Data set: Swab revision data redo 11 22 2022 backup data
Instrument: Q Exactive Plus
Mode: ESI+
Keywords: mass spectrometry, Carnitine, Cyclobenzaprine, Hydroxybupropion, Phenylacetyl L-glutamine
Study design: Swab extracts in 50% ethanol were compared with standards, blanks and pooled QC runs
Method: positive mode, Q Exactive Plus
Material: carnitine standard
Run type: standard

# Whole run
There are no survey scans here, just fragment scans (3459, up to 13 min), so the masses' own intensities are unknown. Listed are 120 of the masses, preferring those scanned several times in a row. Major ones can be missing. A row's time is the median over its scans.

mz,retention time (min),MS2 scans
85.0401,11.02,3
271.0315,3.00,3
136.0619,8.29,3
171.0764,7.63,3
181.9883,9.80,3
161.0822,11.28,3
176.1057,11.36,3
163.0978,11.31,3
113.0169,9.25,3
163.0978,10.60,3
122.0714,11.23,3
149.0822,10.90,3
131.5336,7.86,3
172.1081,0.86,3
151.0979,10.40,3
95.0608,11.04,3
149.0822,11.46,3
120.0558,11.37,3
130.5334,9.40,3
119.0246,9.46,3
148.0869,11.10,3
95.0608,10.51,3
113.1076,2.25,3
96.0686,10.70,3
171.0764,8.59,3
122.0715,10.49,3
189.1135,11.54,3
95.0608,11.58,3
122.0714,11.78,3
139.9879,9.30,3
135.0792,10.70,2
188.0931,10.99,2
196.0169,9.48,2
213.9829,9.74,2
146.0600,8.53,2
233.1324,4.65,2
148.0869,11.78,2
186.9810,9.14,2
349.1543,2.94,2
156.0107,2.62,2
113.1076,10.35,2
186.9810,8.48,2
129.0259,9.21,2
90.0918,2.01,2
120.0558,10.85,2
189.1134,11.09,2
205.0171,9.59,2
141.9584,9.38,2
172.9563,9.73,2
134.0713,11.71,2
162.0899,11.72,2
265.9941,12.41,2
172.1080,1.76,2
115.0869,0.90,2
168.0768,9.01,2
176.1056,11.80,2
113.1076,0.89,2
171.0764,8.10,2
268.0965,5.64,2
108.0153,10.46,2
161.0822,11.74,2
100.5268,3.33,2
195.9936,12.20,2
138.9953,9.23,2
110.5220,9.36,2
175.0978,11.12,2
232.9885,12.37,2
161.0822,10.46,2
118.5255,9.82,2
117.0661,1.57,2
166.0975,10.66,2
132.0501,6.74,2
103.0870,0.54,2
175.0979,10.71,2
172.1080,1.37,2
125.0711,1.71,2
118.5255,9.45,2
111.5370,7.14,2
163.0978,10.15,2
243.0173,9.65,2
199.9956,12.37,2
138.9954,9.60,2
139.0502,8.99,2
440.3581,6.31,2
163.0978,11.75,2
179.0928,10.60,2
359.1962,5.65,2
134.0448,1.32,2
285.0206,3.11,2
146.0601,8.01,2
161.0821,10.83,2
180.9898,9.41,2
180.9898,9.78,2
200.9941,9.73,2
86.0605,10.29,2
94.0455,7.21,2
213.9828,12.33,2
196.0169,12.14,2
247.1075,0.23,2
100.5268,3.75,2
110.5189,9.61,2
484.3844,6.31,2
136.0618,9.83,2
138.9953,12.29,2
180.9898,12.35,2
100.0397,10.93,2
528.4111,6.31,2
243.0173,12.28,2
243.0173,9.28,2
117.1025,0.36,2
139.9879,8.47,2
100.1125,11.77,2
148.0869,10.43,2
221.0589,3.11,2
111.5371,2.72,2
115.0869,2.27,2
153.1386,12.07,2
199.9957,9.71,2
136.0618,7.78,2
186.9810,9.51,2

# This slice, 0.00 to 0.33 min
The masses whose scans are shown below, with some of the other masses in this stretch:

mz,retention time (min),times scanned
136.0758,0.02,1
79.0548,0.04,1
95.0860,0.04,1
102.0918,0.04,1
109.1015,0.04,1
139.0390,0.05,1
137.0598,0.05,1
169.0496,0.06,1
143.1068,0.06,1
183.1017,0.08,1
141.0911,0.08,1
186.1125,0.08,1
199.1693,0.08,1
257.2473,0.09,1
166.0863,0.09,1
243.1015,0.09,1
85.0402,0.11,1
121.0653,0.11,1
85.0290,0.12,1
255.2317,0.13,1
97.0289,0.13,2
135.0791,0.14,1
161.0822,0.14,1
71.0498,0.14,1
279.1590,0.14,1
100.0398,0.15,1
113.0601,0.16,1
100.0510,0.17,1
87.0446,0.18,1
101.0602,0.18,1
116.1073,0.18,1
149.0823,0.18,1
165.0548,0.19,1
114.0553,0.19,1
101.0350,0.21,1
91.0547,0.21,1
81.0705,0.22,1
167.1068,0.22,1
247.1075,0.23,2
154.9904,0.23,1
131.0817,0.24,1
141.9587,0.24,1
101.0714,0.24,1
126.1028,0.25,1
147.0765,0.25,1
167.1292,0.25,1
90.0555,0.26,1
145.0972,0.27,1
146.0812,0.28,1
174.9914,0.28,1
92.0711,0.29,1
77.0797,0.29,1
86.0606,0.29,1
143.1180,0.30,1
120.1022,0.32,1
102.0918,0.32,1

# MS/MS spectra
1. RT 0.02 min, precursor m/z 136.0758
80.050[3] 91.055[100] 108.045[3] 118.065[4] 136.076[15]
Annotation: The ion is C8H10NO+. Estimated probability 1.00. Likely class: Benzene and substituted derivatives.
Peaks: 136.076: C8H10NO+ precursor | 118.065: C8H8N+ (loss of H2O) | 91.055: C7H7+ (loss of CH3NO)

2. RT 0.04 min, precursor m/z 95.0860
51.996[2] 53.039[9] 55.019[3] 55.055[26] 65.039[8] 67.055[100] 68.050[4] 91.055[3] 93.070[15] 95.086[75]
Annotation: The ion is C7H11+. Estimated probability 1.00.
Peaks: 95.086: C7H11+ precursor | 67.055: C5H7+ (loss of C2H4) | 65.039: C5H5+ (loss of C2H6) | 55.055: C4H7+ (loss of C3H4) | 53.039: C4H5+ (loss of C3H6)
Structure candidates for C7H12O [M+H-H2O]+, most likely first: 2E,4Z-Heptadien-1-ol, CCC=CC=CCO (13%) | other (87%)

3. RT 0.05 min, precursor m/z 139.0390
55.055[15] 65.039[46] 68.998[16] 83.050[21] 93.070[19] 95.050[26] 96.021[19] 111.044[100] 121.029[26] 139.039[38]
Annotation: C7H7O3+; most likely C7H6O3 as [M+H]+. No structure assigned. Estimated probability 0.91.
Peaks: 139.039: C7H7O3+ precursor | 121.029: C7H5O2+ (loss of H2O) | 111.044: C6H7O2+ (loss of CO) | 96.021: C5H4O2+• | 95.050: C6H7O+ (loss of CO2) | 83.050: C5H7O+ (loss of C2O2) | 68.998: C3HO2+ (loss of C4H6O) | 65.039: C5H5+ (loss of C2H2O3) | 55.055: C4H7+ (loss of C3O3)
Structure candidates for C7H6O3 [M+H]+, most likely first: COC1=CC(=O)C=CC1=O (13%) | 4-methoxycyclohexa-3,5-diene-1,2-dione, COC1=CC(=O)C(=O)C=C1 (9%) | 3-methoxy-[1,2]benzoquinone, COC1=CC=CC(=O)C1=O (7%) | 2-hydroxy-5-methylcyclohexa-2,5-diene-1,4-dione, CC1=CC(=O)C(O)=CC1=O (5%) | 4-(hydroxymethyl)cyclohexa-3,5-diene-1,2-dione, O=C1C=CC(CO)=CC1=O (4%) | other (62%)

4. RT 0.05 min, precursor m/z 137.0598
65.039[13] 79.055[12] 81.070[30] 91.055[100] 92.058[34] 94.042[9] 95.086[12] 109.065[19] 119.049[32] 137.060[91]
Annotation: The ion is C8H9O2+. Estimated probability 1.00.
Peaks: 137.060: C8H9O2+ precursor | 119.049: C8H7O+ (loss of H2O) | 109.065: C7H9O+ (loss of CO) | 91.055: C7H7+ (loss of CH2O2) | 81.070: C6H9+ (loss of C2O2) | 79.055: C6H7+ (loss of C2H2O2) | 65.039: C5H5+ (loss of C3H4O2)

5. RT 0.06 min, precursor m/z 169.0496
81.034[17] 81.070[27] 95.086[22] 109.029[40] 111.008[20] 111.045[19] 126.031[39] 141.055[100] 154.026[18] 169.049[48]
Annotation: Level 4: C8H8O4 | [M+H]+.
Peaks: 169.049: C8H9O4+ precursor | 154.026: C7H6O4+• | 141.055: C7H9O3+ (loss of CO) | 126.031: C6H6O3+• | 111.045: C6H7O2+ (loss of C2H2O2) | 111.008: C5H3O3+ (loss of C3H6O) | 109.029: C6H5O2+ (loss of C2H4O2) | 81.070: C6H9+ (loss of C2O4) | 81.034: C5H5O+ (loss of C3H4O3)

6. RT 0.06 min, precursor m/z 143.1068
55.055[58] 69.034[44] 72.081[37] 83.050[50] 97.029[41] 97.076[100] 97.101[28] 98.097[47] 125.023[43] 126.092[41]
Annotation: Losses from the precursor: CH2O2 to 97.101. Low-mass fragments fit 98.097 C6H12N+, 97.101 C7H13+, 97.076 C5H9N2+, 83.050 C5H7O+, 72.081 C4H10N+, 69.034 C4H5O+, 55.055 C4H7+. No formula scored well. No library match.

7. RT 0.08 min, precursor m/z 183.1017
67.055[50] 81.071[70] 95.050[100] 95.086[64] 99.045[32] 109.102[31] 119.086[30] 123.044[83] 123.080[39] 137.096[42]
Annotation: Ion C10H15O3+; neutral C10H14O3, RDBE 4; structure open.
Peaks: 137.096: C9H13O+ (loss of CH2O2) | 123.080: C8H11O+ (loss of C2H4O2) | 123.044: C7H7O2+ (loss of C3H8O) | 119.086: C9H11+ (loss of CH2O2 + H2O) | 109.102: C8H13+ (loss of C2H2O3) | 99.045: C5H7O2+ (loss of C5H8O) | 95.086: C7H11+ (loss of C3H4O3) | 95.050: C6H7O+ (loss of C4H8O2) | 81.071: C6H9+ | 67.055: C5H7+

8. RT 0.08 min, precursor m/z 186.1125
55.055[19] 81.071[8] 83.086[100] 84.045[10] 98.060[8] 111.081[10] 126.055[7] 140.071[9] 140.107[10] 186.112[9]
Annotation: C9H16NO3+; most likely C9H15NO3 as [M+H]+. No structure assigned. Estimated probability 0.93.
Peaks: 186.112: C9H16NO3+ precursor | 140.107: C8H14NO+ (loss of CH2O2) | 140.071: C7H10NO2+ (loss of C2H6O) | 126.055: C6H8NO2+ (loss of C3H8O) | 111.081: C7H11O+ (loss of C2H5NO2) | 98.060: C5H8NO+ (loss of C4H8O2) | 84.045: C4H6NO+ | 83.086: C6H11+ | 81.071: C6H9+ | 55.055: C4H7+
Structure candidates for C9H15NO3 [M+H]+, most likely first: N-[(3E)-hept-3-enoyl]glycine, CCCC=CCC(=O)NCC(=O)O (22%) | other (78%)

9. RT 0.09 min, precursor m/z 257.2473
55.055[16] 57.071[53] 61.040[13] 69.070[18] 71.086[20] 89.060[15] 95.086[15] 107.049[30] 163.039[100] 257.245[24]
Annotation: C16H33O2+; most likely C16H32O2 as [M+H]+. No structure assigned.

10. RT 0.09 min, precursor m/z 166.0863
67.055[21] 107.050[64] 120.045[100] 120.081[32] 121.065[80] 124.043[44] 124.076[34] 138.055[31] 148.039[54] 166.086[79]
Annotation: C9H12NO2+; most likely C9H11NO2 as [M+H]+. No structure assigned. Estimated probability 0.78.
Peaks: 166.086: C9H12NO2+ precursor | 138.055: C7H8NO2+ (loss of C2H4) | 124.076: C7H10NO+ (loss of C2H2O) | 121.065: C8H9O+ (loss of CH3NO) | 120.081: C8H10N+ (loss of CH2O2) | 120.045: C7H6NO+ (loss of C2H6O) | 107.050: C7H7O+ (loss of C2H5NO) | 67.055: C5H7+ (loss of C4H5NO2)

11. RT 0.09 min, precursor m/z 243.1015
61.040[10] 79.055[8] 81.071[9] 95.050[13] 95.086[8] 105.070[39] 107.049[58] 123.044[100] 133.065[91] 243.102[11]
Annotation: C15H14O3, seen as [M+H]+. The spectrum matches Equol, Oc1ccc(C2COc3cc(O)ccc3C2)cc1 (MSI level 2). Belongs to Phenylpropanoids and polyketides / Isoflavonoids.
Peaks: 243.102: C15H15O3+ precursor | 133.065: C9H9O+ | 123.044: C7H7O2+ | 107.049: C7H7O+ hydroxybenzyl | 105.070: C8H9+ | 95.050: C6H7O+ (piece *c1ccc(O)cc1) | 79.055: C6H7+

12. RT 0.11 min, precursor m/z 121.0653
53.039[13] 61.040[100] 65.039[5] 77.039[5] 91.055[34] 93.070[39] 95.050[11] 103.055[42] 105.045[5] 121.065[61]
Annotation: The ion is C8H9O+. Estimated probability 1.00.
Peaks: 121.065: C8H9O+ precursor | 103.055: C8H7+ (loss of H2O) | 95.050: C6H7O+ (loss of C2H2) | 93.070: C7H9+ (loss of CO) | 91.055: C7H7+ (loss of CH2O) | 77.039: C6H5+ (loss of C2H4O) | 65.039: C5H5+ (loss of C3H4O) | 53.039: C4H5+ (loss of C4H4O)

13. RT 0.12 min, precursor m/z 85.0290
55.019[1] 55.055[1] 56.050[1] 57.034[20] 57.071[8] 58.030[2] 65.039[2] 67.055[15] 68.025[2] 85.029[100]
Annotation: C4H5O2+; most likely C4H4O2 as [M+H]+. No structure assigned.

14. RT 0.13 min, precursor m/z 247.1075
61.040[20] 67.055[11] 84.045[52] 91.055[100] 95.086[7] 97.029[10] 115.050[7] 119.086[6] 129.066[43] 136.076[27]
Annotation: Tentatively Antineoplaston A10, O=C1CCC(NC(=O)Cc2ccccc2)C(=O)N1 (C13H14N2O3, [M+H]+). Estimated probability 0.66. Likely class: Carboxylic acids and derivatives.
Peaks: 136.076: C8H10NO+ | 129.066: C5H9N2O2+ | 119.086: C9H11+ | 115.050: C4H7N2O2+ | 97.029: C5H5O2+ | 95.086: C7H11+ | 91.055: C7H7+ | 84.045: C4H6NO+ | 67.055: C5H7+
Structure candidates, most likely first: Antineoplaston A10, O=C1CCC(NC(=O)Cc2ccccc2)C(=O)N1 as [M+H]+ (66%) | Phenylacetylglutamine, NC(=O)CCC(NC(=O)Cc1ccccc1)C(=O)O as [M+H-H2O]+ (11%) | O=C1CCC(NC(=O)C2=CC=CCC=C2)C(=O)N1 as [M+H]+ (4%) | other (19%)

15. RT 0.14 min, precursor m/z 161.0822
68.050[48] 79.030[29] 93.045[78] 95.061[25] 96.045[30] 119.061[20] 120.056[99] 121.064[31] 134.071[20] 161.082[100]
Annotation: The ion is C8H9N4+. Estimated probability 1.00.
Peaks: 161.082: C8H9N4+ precursor | 134.071: C7H8N3+ (loss of HCN) | 121.064: C6H7N3+• | 120.056: C6H6N3+ (loss of C2H3N) | 119.061: C7H7N2+ (loss of CH2N2) | 95.061: C5H7N2+ (loss of C3H2N2) | 93.045: C5H5N2+ (loss of C3H4N2) | 79.030: C4H3N2+ (loss of C4H6N2) | 68.050: C4H6N+ (loss of C4H3N3)

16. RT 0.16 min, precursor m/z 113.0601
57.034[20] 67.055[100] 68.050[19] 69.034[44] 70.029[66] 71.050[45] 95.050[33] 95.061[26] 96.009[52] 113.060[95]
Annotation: Losses from the precursor: H2O to 95.050, C2H2O to 71.050, CH2O2 to 67.055. Low-mass fragments fit 95.050 C6H7O+, 71.050 C4H7O+, 70.029 C3H4NO+, 69.034 C4H5O+, 68.050 C4H6N+, 67.055 C5H7+, 57.034 C3H5O+. No formula scored well. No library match.

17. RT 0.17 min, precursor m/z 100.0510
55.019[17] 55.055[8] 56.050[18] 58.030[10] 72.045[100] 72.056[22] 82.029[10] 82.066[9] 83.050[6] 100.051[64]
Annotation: Ion formula probably C3H6N3O+.

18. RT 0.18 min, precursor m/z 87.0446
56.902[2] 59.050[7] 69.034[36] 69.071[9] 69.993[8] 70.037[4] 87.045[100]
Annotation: C4H7O2+; most likely C4H6O2 as [M+H]+. No structure assigned. Estimated probability 0.96.
Peaks: 87.045: C4H7O2+ precursor | 69.034: C4H5O+ (loss of H2O) | 59.050: C3H7O+ (loss of CO)
Structure candidates for C4H6O2 [M+H]+, most likely first: gamma-Butyrolactone, O=C1CCCO1 (12%) | Cyclopropane carboxylic acid, O=C(O)C1CC1 (3%) | CC(=O)C(C)=O (3%) | other (82%)

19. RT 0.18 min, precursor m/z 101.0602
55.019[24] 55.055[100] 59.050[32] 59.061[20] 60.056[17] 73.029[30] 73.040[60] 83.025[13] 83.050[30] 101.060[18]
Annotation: C5H9O2+; most likely C5H8O2 as [M+H]+. No structure assigned. Estimated probability 0.93. Likely class: Lactones.
Peaks: 101.060: C5H9O2+ precursor | 83.050: C5H7O+ (loss of H2O) | 73.029: C3H5O2+ (loss of C2H4) | 59.050: C3H7O+ (loss of C2H2O) | 55.055: C4H7+ (loss of CH2O2) | 55.019: C3H3O+ (loss of C2H6O)
Structure candidates for C5H8O2 [M+H]+, most likely first: 5-valerolactone, O=C1CCCCO1 (46%) | pent-2-enoic acid, CCC=CC(=O)O (9%) | 4-ethyloxetan-2-one, CCC1CC(=O)O1 (5%) | other (40%)

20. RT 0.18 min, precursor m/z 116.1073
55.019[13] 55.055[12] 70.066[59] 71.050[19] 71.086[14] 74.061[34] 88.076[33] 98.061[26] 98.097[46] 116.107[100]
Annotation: The ion is C6H14NO+. Estimated probability 1.00.
Peaks: 116.107: C6H14NO+ precursor | 98.097: C6H12N+ (loss of H2O) | 88.076: C4H10NO+ (loss of C2H4) | 74.061: C3H8NO+ (loss of C3H6) | 71.086: C5H11+ (loss of CH3NO) | 71.050: C4H7O+ (loss of C2H7N) | 70.066: C4H8N+ (loss of C2H6O) | 55.055: C4H7+ (loss of C2H7NO) | 55.019: C3H3O+

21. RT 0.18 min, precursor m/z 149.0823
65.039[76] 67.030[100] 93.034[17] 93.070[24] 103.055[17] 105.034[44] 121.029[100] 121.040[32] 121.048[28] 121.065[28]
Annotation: The ion is C7H9N4+.

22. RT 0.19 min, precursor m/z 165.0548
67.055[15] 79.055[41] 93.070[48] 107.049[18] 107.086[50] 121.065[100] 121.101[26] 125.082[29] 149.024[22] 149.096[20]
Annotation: The ion is C9H9O3+. Estimated probability 0.97.
Peaks: 149.024: C8H5O3+ (loss of CH4) | 121.065: C8H9O+ (loss of CO2) | 107.049: C7H7O+ (loss of C2H2O2) | 93.070: C7H9+ (loss of C2O3) | 79.055: C6H7+ (loss of C3H2O3) | 67.055: C5H7+ (loss of C4H2O3)

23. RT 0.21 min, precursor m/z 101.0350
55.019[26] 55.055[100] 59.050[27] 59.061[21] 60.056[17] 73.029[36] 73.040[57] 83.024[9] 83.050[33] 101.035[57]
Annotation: Losses from the precursor: CO to 73.040. Low-mass fragments fit 83.024 C3H3N2O+, 73.040 C2H5N2O+, 73.029 C3H5O2+, 55.019 C3H3O+. No formula scored well. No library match.

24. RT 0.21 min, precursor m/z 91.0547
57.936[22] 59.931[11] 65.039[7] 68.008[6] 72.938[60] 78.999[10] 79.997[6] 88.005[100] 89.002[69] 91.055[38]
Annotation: Ion formula probably C7H7+. May be an in-source fragment. Much of the strong signal is not assigned to this ion.

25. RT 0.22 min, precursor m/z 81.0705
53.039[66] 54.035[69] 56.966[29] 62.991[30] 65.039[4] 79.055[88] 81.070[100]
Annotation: The ion is C6H9+.

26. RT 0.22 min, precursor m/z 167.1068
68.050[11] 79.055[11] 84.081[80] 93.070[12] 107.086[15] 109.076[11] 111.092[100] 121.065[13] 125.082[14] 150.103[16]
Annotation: Losses from the precursor: C2H6O to 121.065, C2H4O2 to 107.086. Low-mass fragments fit 111.092 C6H11N2+, 109.076 C6H9N2+, 107.086 C8H11+, 93.070 C7H9+, 79.055 C6H7+. No formula scored well. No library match.

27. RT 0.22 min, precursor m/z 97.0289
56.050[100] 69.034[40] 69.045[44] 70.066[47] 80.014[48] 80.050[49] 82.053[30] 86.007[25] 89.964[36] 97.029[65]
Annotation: Losses from the precursor: CO to 69.034. Low-mass fragments fit 69.034 C4H5O+. No formula scored well. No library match.

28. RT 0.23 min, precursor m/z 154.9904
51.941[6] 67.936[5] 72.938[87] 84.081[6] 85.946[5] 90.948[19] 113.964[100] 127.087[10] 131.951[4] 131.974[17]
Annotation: Likely inorganic or metal-containing ion. Estimated probability 0.80.

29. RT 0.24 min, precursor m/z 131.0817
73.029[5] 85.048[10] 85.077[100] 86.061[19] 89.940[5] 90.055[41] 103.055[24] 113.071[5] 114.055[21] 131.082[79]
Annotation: The ion is C5H11N2O2+. Estimated probability 1.00. Likely class: Carboxylic acids and derivatives.
Peaks: 131.082: C5H11N2O2+ precursor | 114.055: C5H8NO2+ (loss of NH3) | 113.071: C5H9N2O+ (loss of H2O) | 90.055: C3H8NO2+ (loss of C2H3N) | 86.061: C4H8NO+ (loss of CH3NO) | 85.077: C4H9N2+ (loss of CH2O2) | 73.029: C3H5O2+ (loss of C2H6N2)

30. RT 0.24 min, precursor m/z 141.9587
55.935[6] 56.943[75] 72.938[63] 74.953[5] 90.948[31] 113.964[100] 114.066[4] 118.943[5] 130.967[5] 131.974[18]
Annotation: Likely inorganic or metal-containing ion. Estimated probability 0.80.

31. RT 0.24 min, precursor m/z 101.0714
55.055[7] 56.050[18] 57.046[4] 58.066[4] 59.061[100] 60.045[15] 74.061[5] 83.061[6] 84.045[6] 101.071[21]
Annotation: The ion is C4H9N2O+. Estimated probability 1.00.
Peaks: 101.071: C4H9N2O+ precursor | 84.045: C4H6NO+ (loss of NH3) | 83.061: C4H7N2+ (loss of H2O) | 74.061: C3H8NO+ (loss of HCN) | 60.045: C2H6NO+ (loss of C2H3N) | 59.061: C2H7N2+ (loss of C2H2O) | 56.050: C3H6N+ (loss of CH3NO)

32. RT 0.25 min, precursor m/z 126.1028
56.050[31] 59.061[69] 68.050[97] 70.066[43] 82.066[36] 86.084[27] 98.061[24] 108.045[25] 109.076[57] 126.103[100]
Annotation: The ion is C6H12N3+. Estimated probability 0.99.
Peaks: 126.103: C6H12N3+ precursor | 109.076: C6H9N2+ (loss of NH3) | 82.066: C5H8N+ (loss of CH4N2) | 70.066: C4H8N+ (loss of C2H4N2) | 68.050: C4H6N+ (loss of C2H6N2) | 59.061: C2H7N2+ (loss of C4H5N) | 56.050: C3H6N+ (loss of C3H6N2)

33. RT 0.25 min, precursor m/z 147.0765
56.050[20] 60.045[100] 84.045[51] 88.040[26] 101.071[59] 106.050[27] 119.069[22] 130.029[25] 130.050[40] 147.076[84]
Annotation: C5H11N2O3+; most likely C5H10N2O3 as [M+H]+. No structure assigned. Estimated probability 0.80. Likely class: Carboxylic acids and derivatives.
Peaks: 147.076: C5H11N2O3+ precursor | 130.050: C5H8NO3+ (loss of NH3) | 106.050: C3H8NO3+ (loss of C2H3N) | 101.071: C4H9N2O+ (loss of CH2O2) | 88.040: C3H6NO2+ (loss of C2H5NO) | 84.045: C4H6NO+ (loss of CH5NO2) | 60.045: C2H6NO+ (loss of C3H5NO2) | 56.050: C3H6N+ (loss of C2H5NO3)

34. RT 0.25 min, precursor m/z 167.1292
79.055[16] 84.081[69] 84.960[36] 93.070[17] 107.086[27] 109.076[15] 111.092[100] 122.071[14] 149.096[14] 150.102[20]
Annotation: The ion is C8H15N4+. Estimated probability 0.99.
Peaks: 150.102: C8H12N3+ (loss of NH3) | 122.071: C6H8N3+ (loss of C2H7N) | 111.092: C6H11N2+ (loss of C2H4N2) | 109.076: C6H9N2+ (loss of C2H6N2) | 84.081: C5H10N+ (loss of C3H5N3) | 79.055: C6H7+ (loss of C2H8N4)

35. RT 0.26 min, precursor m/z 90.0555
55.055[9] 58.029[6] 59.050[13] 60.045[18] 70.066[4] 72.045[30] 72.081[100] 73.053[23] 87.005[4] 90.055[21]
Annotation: Ion formula probably C3H8NO2+.

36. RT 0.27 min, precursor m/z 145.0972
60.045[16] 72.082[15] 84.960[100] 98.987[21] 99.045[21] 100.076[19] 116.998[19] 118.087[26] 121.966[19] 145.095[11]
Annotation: Ion formula probably C6H13N2O2+. Much of the strong signal is not assigned to this ion.

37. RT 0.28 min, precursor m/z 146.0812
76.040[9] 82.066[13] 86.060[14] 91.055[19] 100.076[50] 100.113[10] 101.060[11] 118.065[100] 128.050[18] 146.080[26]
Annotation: C6H12NO3+; most likely C6H11NO3 as [M+H]+. No structure assigned.

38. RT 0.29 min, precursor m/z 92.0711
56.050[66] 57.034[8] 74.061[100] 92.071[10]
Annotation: Tentatively Serinol, NC(CO)CO (C3H9NO2, [M+H]+). Estimated probability 0.63. Likely class: Organooxygen compounds.
Peaks: 92.071: C3H10NO2+ precursor | 74.061: C3H8NO+ (loss of H2O) | 57.034: C3H5O+ (loss of H2O + NH3) | 56.050: C3H6N+ (loss of 2 H2O)
Structure candidates for C3H9NO2 [M+H]+, most likely first: Serinol, NC(CO)CO (63%) | 3-aminopropane-1,2-diol, NCC(O)CO (21%) | other (16%)

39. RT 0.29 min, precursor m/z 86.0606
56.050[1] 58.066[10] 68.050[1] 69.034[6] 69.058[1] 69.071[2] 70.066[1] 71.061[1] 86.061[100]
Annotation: The ion is C4H8NO+. Estimated probability 1.00.
Peaks: 86.061: C4H8NO+ precursor | 69.034: C4H5O+ (loss of NH3) | 68.050: C4H6N+ (loss of H2O) | 58.066: C3H8N+ (loss of CO) | 56.050: C3H6N+ (loss of CH2O)

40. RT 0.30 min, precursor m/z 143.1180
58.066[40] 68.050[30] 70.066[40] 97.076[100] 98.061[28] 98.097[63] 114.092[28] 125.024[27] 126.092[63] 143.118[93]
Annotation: The ion is C7H15N2O+. Estimated probability 1.00.
Peaks: 143.118: C7H15N2O+ precursor | 126.092: C7H12NO+ (loss of NH3) | 114.092: C6H12NO+ (loss of CH3N) | 98.097: C6H12N+ (loss of CH3NO) | 98.061: C5H8NO+ (loss of C2H7N) | 97.076: C5H9N2+ (loss of C2H6O) | 70.066: C4H8N+ (loss of C3H7NO) | 68.050: C4H6N+ (loss of C3H9NO) | 58.066: C3H8N+ (loss of C4H7NO)

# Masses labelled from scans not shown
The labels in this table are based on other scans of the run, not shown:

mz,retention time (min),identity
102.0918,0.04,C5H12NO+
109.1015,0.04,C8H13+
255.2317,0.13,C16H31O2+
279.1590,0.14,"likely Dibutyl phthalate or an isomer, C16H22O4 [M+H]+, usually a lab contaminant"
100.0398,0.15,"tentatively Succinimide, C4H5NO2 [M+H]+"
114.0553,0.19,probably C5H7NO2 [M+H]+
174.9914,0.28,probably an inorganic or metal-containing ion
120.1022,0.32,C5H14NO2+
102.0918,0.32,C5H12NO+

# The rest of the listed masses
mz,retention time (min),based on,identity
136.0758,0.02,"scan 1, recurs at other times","C8H10NO+ (perhaps background, or a peak's tail)"
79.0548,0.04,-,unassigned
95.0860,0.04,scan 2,C7H11+
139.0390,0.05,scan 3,probably C7H6O3 [M+H]+
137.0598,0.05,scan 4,C8H9O2+
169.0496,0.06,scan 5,probably C8H8O4 [M+H]+
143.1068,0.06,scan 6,unassigned
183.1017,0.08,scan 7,C10H15O3+
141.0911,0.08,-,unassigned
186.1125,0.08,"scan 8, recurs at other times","probably C9H15NO3 [M+H]+ (perhaps background, or a peak's tail)"
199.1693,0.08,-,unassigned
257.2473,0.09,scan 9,probably C16H32O2 [M+H]+
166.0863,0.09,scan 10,probably C9H11NO2 [M+H]+
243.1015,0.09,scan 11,"putatively Equol, C15H14O3 [M+H]+"
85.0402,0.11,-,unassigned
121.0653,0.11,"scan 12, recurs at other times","C8H9O+ (perhaps background, or a peak's tail)"
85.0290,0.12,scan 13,probably C4H4O2 [M+H]+
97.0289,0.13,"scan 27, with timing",probably [M+H-NH3]+ of the molecule that gives 114.0553 (C5H7NO2)
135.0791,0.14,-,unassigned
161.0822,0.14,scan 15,C8H9N4+
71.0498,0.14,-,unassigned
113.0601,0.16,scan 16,unassigned
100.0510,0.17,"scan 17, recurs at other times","tentatively C3H6N3O+ (perhaps background, or a peak's tail)"
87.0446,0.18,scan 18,probably C4H6O2 [M+H]+
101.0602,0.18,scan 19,probably C5H8O2 [M+H]+
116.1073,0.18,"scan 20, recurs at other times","C6H14NO+ (perhaps background, or a peak's tail)"
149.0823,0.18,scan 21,probably C7H9N4+
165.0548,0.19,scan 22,C9H9O3+
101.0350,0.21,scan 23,unassigned
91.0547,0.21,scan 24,tentatively C7H7+ (the spectrum may be mixed)
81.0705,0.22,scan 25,probably C6H9+
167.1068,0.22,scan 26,unassigned
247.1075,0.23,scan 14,"tentatively Antineoplaston A10, C13H14N2O3 [M+H]+"
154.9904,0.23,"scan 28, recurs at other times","probably an inorganic or metal-containing ion (perhaps background, or a peak's tail)"
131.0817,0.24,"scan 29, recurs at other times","C5H11N2O2+ (perhaps background, or a peak's tail)"
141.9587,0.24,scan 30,probably an inorganic or metal-containing ion
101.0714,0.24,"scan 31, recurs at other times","C4H9N2O+ (perhaps background, or a peak's tail)"
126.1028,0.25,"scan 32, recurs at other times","C6H12N3+ (perhaps background, or a peak's tail)"
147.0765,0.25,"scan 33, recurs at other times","probably C5H10N2O3 [M+H]+ (perhaps background, or a peak's tail)"
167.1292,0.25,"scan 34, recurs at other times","C8H15N4+ (perhaps background, or a peak's tail)"
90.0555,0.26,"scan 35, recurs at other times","tentatively C3H8NO2+ (perhaps background, or a peak's tail)"
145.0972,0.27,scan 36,tentatively C6H13N2O2+ (the spectrum may be mixed)
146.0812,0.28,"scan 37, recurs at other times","probably C6H11NO3 [M+H]+ (perhaps background, or a peak's tail)"
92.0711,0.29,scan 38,"tentatively Serinol, C3H9NO2 [M+H]+"
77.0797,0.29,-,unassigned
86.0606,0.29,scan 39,C4H8NO+
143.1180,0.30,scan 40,C7H15N2O+

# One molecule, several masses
- At 0.19 min, 2 masses probably come from one molecule, C5H7NO2: 114.0553 [M+H]+ and 97.0289 [M+H-NH3]+.